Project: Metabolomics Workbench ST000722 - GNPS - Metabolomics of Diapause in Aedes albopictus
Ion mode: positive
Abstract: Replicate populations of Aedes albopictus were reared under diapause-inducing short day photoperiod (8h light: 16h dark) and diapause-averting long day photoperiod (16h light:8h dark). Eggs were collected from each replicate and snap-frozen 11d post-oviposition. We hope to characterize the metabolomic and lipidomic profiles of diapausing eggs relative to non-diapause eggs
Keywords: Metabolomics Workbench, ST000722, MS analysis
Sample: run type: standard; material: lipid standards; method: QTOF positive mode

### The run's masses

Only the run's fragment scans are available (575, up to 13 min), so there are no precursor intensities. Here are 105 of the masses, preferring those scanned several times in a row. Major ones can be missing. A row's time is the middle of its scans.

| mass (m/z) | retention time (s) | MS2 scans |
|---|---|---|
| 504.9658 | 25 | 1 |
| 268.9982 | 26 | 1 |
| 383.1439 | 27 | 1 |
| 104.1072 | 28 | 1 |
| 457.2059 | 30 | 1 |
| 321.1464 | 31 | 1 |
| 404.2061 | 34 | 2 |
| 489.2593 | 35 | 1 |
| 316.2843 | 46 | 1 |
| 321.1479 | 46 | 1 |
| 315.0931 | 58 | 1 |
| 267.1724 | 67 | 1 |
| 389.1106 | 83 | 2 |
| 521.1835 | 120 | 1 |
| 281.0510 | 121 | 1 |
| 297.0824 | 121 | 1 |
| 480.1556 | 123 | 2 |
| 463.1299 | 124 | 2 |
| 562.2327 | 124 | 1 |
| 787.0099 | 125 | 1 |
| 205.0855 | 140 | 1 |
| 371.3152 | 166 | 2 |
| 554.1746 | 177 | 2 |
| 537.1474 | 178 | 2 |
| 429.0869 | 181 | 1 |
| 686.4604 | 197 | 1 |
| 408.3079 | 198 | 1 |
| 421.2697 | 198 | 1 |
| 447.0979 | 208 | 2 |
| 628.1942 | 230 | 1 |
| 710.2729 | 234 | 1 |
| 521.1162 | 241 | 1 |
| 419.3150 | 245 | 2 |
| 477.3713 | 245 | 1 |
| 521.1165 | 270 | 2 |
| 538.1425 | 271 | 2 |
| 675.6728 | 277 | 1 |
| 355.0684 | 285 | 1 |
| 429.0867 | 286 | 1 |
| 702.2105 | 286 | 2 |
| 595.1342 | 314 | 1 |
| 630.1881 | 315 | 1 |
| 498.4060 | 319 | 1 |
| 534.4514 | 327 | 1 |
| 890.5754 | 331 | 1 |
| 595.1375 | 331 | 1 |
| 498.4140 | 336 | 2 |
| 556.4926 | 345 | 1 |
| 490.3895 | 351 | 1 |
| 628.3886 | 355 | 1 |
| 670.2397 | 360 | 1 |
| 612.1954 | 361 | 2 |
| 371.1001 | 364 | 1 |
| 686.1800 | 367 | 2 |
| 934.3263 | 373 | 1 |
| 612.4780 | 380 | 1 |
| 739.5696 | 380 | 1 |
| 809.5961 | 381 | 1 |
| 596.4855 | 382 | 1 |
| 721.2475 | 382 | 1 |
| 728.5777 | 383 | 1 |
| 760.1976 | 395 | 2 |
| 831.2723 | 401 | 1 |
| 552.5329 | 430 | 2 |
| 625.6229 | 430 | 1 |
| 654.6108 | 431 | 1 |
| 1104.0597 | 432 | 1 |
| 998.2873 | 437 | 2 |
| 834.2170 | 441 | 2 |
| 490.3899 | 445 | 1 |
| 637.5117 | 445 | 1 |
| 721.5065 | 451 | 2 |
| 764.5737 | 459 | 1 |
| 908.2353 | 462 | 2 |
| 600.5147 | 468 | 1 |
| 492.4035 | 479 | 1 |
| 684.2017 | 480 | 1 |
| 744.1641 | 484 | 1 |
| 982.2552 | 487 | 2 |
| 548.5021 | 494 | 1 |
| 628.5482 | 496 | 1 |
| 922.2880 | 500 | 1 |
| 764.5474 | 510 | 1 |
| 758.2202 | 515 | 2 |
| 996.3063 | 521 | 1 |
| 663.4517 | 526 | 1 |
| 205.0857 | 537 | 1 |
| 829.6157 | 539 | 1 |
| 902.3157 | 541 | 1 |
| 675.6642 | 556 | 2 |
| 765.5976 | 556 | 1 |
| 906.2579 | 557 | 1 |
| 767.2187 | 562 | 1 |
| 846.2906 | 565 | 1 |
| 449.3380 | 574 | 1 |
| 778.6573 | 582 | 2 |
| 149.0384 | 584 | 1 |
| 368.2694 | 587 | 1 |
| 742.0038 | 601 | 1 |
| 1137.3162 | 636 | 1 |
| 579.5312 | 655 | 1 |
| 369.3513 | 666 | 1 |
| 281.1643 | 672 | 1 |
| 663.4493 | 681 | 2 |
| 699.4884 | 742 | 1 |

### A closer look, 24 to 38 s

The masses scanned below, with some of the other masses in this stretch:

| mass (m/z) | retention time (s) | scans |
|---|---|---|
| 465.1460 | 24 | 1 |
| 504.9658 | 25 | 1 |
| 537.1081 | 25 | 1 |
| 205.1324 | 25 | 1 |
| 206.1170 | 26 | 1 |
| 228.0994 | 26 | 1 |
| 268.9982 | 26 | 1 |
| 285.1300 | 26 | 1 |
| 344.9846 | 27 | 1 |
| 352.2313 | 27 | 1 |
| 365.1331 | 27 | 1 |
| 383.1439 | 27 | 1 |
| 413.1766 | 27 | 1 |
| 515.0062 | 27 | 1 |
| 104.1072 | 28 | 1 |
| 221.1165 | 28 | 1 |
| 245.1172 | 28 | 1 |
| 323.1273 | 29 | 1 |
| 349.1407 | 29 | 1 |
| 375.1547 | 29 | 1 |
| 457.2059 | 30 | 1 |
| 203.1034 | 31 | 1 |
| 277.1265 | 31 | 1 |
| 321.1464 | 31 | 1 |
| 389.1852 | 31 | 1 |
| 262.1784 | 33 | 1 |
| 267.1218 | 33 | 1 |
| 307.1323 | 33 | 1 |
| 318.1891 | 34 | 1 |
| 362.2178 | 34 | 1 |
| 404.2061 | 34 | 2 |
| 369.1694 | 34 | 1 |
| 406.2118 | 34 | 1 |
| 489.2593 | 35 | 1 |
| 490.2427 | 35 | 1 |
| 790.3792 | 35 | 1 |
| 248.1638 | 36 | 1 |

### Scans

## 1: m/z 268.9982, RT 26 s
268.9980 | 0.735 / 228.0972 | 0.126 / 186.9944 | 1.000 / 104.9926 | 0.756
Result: Reads as salt cluster ion (C6H9O6Na4+).

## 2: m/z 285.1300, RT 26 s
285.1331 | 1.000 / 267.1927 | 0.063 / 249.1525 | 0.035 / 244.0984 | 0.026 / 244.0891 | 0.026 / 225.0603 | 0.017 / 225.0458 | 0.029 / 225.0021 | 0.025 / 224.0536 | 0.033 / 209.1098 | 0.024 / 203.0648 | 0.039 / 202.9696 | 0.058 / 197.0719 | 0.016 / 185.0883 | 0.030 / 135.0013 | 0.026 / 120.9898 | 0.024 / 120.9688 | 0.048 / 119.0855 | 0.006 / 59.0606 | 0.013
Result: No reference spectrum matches. No formula scored well. Losses from the precursor: HCl to 249.1525. Small ions: 119.0855 C9H11+, 59.0606 C2H7N2+.

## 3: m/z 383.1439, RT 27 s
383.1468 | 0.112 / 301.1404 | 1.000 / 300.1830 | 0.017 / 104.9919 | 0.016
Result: Best ion formula, uncertain: C20H24NaO6+.
Fragment ions: 383.1468 C20H24NaO6+ precursor | 301.1404 C16H22NaO4+ (C4H2O2 lost)

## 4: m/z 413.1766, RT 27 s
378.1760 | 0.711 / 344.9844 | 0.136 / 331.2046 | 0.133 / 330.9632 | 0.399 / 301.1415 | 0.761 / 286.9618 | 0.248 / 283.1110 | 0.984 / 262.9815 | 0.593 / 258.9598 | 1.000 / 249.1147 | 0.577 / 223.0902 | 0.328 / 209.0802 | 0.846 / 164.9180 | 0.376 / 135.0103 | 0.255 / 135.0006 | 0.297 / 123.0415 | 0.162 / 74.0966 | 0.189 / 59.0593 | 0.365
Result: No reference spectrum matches. No formula scored well. Small ions: 74.0966 C4H12N+, 59.0593 C2H7N2+.

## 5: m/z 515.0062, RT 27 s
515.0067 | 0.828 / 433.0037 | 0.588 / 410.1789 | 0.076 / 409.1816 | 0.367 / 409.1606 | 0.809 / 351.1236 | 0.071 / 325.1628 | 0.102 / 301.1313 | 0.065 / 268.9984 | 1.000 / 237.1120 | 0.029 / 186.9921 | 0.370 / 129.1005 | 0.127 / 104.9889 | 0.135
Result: Reads as salt cluster ion (C12H18O12Na7+). A better scan would help confirm this.

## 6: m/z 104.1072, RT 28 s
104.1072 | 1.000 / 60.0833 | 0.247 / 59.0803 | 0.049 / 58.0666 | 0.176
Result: Composition C5H14NO+; not identified further. A better scan would help confirm this.

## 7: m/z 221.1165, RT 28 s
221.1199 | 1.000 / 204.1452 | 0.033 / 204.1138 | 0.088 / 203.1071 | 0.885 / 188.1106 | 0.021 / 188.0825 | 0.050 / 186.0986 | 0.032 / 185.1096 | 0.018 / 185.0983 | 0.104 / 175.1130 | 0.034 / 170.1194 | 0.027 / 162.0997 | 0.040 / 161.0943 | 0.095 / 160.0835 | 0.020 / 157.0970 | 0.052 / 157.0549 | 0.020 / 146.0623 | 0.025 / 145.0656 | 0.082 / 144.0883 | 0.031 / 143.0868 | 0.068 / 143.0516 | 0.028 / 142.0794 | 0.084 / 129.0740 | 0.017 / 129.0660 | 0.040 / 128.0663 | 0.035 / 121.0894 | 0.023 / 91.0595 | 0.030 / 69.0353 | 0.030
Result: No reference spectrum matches. Tentative formulas, best first: C13H17O3+ 0.76. Top candidate: [M+H]+ of C13H16O3. Losses from the precursor: H2O to 203.1071, C2H4O2 to 161.0943.

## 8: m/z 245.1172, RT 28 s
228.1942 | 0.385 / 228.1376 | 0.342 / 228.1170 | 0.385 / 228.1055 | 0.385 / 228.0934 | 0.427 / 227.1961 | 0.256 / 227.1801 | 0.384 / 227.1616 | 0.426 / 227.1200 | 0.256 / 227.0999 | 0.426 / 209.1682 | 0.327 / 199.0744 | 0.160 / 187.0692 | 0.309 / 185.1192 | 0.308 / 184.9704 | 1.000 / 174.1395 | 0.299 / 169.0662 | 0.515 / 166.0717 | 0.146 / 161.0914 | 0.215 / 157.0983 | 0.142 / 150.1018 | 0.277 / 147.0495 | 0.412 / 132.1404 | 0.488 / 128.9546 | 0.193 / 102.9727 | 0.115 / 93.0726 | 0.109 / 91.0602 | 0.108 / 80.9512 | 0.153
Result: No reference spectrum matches. No formula scored well. Losses from the precursor: C2H6O to 199.0744. Small ions: 150.1018 C8H12N3+.

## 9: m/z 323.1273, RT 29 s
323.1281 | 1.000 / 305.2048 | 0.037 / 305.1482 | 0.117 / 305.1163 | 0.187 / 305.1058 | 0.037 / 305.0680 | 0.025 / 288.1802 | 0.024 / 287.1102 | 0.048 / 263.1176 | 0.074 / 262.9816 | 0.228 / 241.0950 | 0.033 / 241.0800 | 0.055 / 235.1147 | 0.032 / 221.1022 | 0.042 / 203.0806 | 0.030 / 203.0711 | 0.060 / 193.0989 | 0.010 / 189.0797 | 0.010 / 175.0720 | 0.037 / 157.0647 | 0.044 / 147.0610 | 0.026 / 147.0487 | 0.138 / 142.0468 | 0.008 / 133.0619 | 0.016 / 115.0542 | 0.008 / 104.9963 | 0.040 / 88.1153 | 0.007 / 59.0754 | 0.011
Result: Best ion formula, uncertain: C20H19O4+.

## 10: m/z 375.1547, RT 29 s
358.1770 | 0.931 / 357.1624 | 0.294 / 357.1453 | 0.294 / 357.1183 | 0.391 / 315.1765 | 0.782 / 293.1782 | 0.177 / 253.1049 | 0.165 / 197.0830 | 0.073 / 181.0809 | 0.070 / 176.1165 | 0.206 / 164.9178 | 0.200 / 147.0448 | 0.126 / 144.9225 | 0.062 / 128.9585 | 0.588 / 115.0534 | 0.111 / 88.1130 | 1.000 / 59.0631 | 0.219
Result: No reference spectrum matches. No formula scored well. Losses from the precursor: H2O to 357.1453. Small ions: 115.0534 C9H7+.

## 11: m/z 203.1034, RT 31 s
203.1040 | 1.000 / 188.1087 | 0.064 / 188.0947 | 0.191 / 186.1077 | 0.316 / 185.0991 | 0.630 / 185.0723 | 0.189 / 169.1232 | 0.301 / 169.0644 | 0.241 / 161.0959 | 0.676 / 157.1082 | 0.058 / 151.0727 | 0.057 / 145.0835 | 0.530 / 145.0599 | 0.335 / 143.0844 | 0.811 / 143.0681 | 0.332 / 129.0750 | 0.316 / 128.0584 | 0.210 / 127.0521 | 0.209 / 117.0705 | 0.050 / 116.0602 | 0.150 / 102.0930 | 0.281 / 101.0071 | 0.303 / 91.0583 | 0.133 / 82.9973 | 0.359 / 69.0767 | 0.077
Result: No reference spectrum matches. No formula scored well. Small ions: 145.0599 C5H9N2O3+.

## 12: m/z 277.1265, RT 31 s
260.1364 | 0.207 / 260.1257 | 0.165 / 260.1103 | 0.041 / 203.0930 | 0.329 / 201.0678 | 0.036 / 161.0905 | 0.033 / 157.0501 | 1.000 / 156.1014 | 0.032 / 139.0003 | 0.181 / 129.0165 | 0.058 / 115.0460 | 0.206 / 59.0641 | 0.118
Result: Tentatively Triethyl citrate, CCOC(=O)CC(O)(CC(=O)OCC)C(=O)OCC (C12H20O7, [M+H]+). A better scan would help confirm this.
Possible structures for C12H20O7 [M+H]+ (probability): Triethyl citrate, CCOC(=O)CC(O)(CC(=O)OCC)C(=O)OCC 0.50 | triethyl 1-hydroxypropane-1,2,3-tricarboxylate, CCOC(=O)CC(C(=O)OCC)C(O)C(=O)OCC 0.07 | other 0.43
Fragment ions: 157.0501 C7H9O4+ (C5H12O3 lost)

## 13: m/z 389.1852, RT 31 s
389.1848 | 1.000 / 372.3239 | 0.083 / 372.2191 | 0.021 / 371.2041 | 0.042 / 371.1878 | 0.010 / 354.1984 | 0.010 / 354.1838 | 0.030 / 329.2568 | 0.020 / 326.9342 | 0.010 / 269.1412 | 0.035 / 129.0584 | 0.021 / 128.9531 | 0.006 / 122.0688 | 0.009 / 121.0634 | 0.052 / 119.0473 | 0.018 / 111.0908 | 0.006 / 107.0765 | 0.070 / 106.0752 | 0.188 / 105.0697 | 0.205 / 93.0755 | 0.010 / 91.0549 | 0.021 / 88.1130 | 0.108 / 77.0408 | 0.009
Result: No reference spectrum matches. No formula scored well. Small ions: 105.0697 C8H9+, 91.0549 C7H7+.

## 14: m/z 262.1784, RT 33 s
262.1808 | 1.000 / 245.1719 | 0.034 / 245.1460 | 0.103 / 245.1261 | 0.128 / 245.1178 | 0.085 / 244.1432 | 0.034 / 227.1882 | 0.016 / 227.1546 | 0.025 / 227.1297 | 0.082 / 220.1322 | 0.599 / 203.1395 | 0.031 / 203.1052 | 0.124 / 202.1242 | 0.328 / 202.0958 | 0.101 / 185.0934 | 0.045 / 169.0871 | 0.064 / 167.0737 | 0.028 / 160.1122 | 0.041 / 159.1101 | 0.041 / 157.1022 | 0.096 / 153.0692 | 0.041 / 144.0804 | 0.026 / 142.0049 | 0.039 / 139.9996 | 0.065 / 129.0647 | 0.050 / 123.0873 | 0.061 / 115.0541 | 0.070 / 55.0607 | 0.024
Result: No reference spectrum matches. No formula scored well. Losses from the precursor: C3H6 to 220.1322, C3H9N to 203.1052. Small ions: 160.1122 C11H14N+, 115.0541 C9H7+.

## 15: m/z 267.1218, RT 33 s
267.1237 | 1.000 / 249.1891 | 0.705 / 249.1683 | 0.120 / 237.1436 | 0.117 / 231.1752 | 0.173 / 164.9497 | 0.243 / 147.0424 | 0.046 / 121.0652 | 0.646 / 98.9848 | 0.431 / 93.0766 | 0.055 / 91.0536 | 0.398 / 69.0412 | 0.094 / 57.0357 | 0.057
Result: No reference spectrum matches. No formula scored well. Losses from the precursor: C6H10O4 to 121.0652. Small ions: 121.0652 C8H9O+, 91.0536 C7H7+. Often a marker: 91.0536 (benzyl or tropylium); isomers are possible.

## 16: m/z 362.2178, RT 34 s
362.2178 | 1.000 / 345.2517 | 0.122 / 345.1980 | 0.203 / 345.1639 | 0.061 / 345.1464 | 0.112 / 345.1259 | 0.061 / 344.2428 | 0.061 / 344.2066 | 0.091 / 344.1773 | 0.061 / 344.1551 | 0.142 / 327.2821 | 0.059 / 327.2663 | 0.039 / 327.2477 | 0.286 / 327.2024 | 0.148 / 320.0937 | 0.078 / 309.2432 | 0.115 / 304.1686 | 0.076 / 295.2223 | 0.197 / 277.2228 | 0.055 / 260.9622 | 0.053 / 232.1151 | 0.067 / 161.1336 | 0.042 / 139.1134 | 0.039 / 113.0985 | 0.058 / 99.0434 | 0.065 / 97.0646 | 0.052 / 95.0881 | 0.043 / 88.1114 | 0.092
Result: Best ion formula, uncertain: C17H32NO7+. The call may need more than this one scan.

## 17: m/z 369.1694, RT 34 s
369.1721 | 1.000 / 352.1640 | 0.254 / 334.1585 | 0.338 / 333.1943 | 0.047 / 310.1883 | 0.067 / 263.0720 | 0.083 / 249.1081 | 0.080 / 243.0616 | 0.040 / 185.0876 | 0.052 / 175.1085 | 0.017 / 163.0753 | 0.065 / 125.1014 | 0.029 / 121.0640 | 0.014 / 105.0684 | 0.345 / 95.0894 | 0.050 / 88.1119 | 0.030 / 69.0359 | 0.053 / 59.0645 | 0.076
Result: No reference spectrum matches. No formula scored well. Losses from the precursor: HCl to 333.1943. Small ions: 88.1119 C5H14N+.

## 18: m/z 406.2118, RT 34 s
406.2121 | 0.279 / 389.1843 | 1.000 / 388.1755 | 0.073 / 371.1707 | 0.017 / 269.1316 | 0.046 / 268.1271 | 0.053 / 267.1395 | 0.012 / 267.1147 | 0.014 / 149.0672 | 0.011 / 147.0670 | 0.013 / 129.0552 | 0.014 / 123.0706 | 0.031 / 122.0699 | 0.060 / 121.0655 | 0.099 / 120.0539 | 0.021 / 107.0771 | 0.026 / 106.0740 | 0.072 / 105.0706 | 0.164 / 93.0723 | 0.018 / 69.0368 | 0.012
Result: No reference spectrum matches. No formula scored well. Losses from the precursor: NH3 to 389.1843. Small ions: 121.0655 C8H9O+.

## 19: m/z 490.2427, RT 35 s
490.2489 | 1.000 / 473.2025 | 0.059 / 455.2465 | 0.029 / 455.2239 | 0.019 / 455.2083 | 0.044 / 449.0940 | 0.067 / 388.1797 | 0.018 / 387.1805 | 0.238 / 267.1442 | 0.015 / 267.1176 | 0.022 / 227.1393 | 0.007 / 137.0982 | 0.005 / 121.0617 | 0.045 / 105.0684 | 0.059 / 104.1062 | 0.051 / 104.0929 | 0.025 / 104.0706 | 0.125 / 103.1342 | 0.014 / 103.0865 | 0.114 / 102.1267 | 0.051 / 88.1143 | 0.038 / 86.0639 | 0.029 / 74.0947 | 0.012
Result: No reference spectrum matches. No formula scored well. Small ions: 104.1062 C5H14NO+, 104.0706 C4H10NO2+, 103.0865 C4H11N2O+, 102.1267 C6H16N+. Often a marker: 104.1062 (choline); isomers are possible.

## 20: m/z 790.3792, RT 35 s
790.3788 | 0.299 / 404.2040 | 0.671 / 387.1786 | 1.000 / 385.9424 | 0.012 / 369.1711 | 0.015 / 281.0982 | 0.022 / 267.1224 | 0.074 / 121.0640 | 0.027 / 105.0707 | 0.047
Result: Best ion formula, uncertain: C44H56NO12+. This ion alone may not settle the call.
Fragment ions: 790.3788 C44H56NO12+ precursor | 404.2040 C22H30NO6+ | 387.1786 C22H27O6+ | 267.1224 C14H19O5+

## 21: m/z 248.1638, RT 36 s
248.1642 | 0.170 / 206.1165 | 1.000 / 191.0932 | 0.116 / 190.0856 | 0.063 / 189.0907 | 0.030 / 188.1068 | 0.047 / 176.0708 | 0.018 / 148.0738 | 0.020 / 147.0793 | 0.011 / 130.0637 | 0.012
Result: Ion C15H22NO2+, likely [M+H]+ of C15H21NO2; structure open.
Fragment ions: 248.1642 C15H22NO2+ precursor | 206.1165 C12H16NO2+ (C3H6 lost) | 191.0932 C11H13NO2+• | 190.0856 C11H12NO2+ (C4H10 lost) | 188.1068 C12H14NO+ (C3H8O lost)

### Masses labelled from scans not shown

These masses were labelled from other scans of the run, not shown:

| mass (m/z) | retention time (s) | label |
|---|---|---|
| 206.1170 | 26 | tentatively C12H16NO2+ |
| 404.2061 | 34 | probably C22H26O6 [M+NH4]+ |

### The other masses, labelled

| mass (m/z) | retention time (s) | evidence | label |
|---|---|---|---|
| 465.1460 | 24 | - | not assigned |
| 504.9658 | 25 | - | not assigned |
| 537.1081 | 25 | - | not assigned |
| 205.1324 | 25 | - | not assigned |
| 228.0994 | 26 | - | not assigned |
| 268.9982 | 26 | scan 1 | probably a salt cluster ion |
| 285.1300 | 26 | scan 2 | not assigned |
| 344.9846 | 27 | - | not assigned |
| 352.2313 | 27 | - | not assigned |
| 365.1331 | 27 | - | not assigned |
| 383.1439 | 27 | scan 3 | tentatively C20H24NaO6+ |
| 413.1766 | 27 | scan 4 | not assigned |
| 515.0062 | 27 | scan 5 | probably a salt cluster ion |
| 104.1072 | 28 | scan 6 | probably C5H14NO+ |
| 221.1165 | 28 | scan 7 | not assigned |
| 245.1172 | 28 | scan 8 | not assigned |
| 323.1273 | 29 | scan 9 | tentatively C20H19O4+ |
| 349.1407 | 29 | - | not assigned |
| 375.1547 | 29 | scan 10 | not assigned |
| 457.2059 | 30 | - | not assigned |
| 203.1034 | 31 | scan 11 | not assigned |
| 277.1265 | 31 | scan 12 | tentatively Triethyl citrate, C12H20O7 [M+H]+, usually a lab contaminant |
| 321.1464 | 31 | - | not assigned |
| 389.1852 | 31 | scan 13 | not assigned |
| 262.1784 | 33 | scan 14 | not assigned |
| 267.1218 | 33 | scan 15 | not assigned |
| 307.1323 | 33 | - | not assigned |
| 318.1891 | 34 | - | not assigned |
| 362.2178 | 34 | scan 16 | tentatively C17H32NO7+ |
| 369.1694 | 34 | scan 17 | not assigned |
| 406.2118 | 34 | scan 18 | not assigned |
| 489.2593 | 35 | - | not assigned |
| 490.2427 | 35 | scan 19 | not assigned |
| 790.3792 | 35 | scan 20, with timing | probably [2M+NH4]+ of the molecule that gives 404.2061 (C22H26O6) |
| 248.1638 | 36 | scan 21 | probably C15H21NO2 [M+H]+ |

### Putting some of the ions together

- At 34 s, 2 masses probably come from one molecule, C22H26O6: 404.2061 [M+NH4]+ and 790.3792 [2M+NH4]+.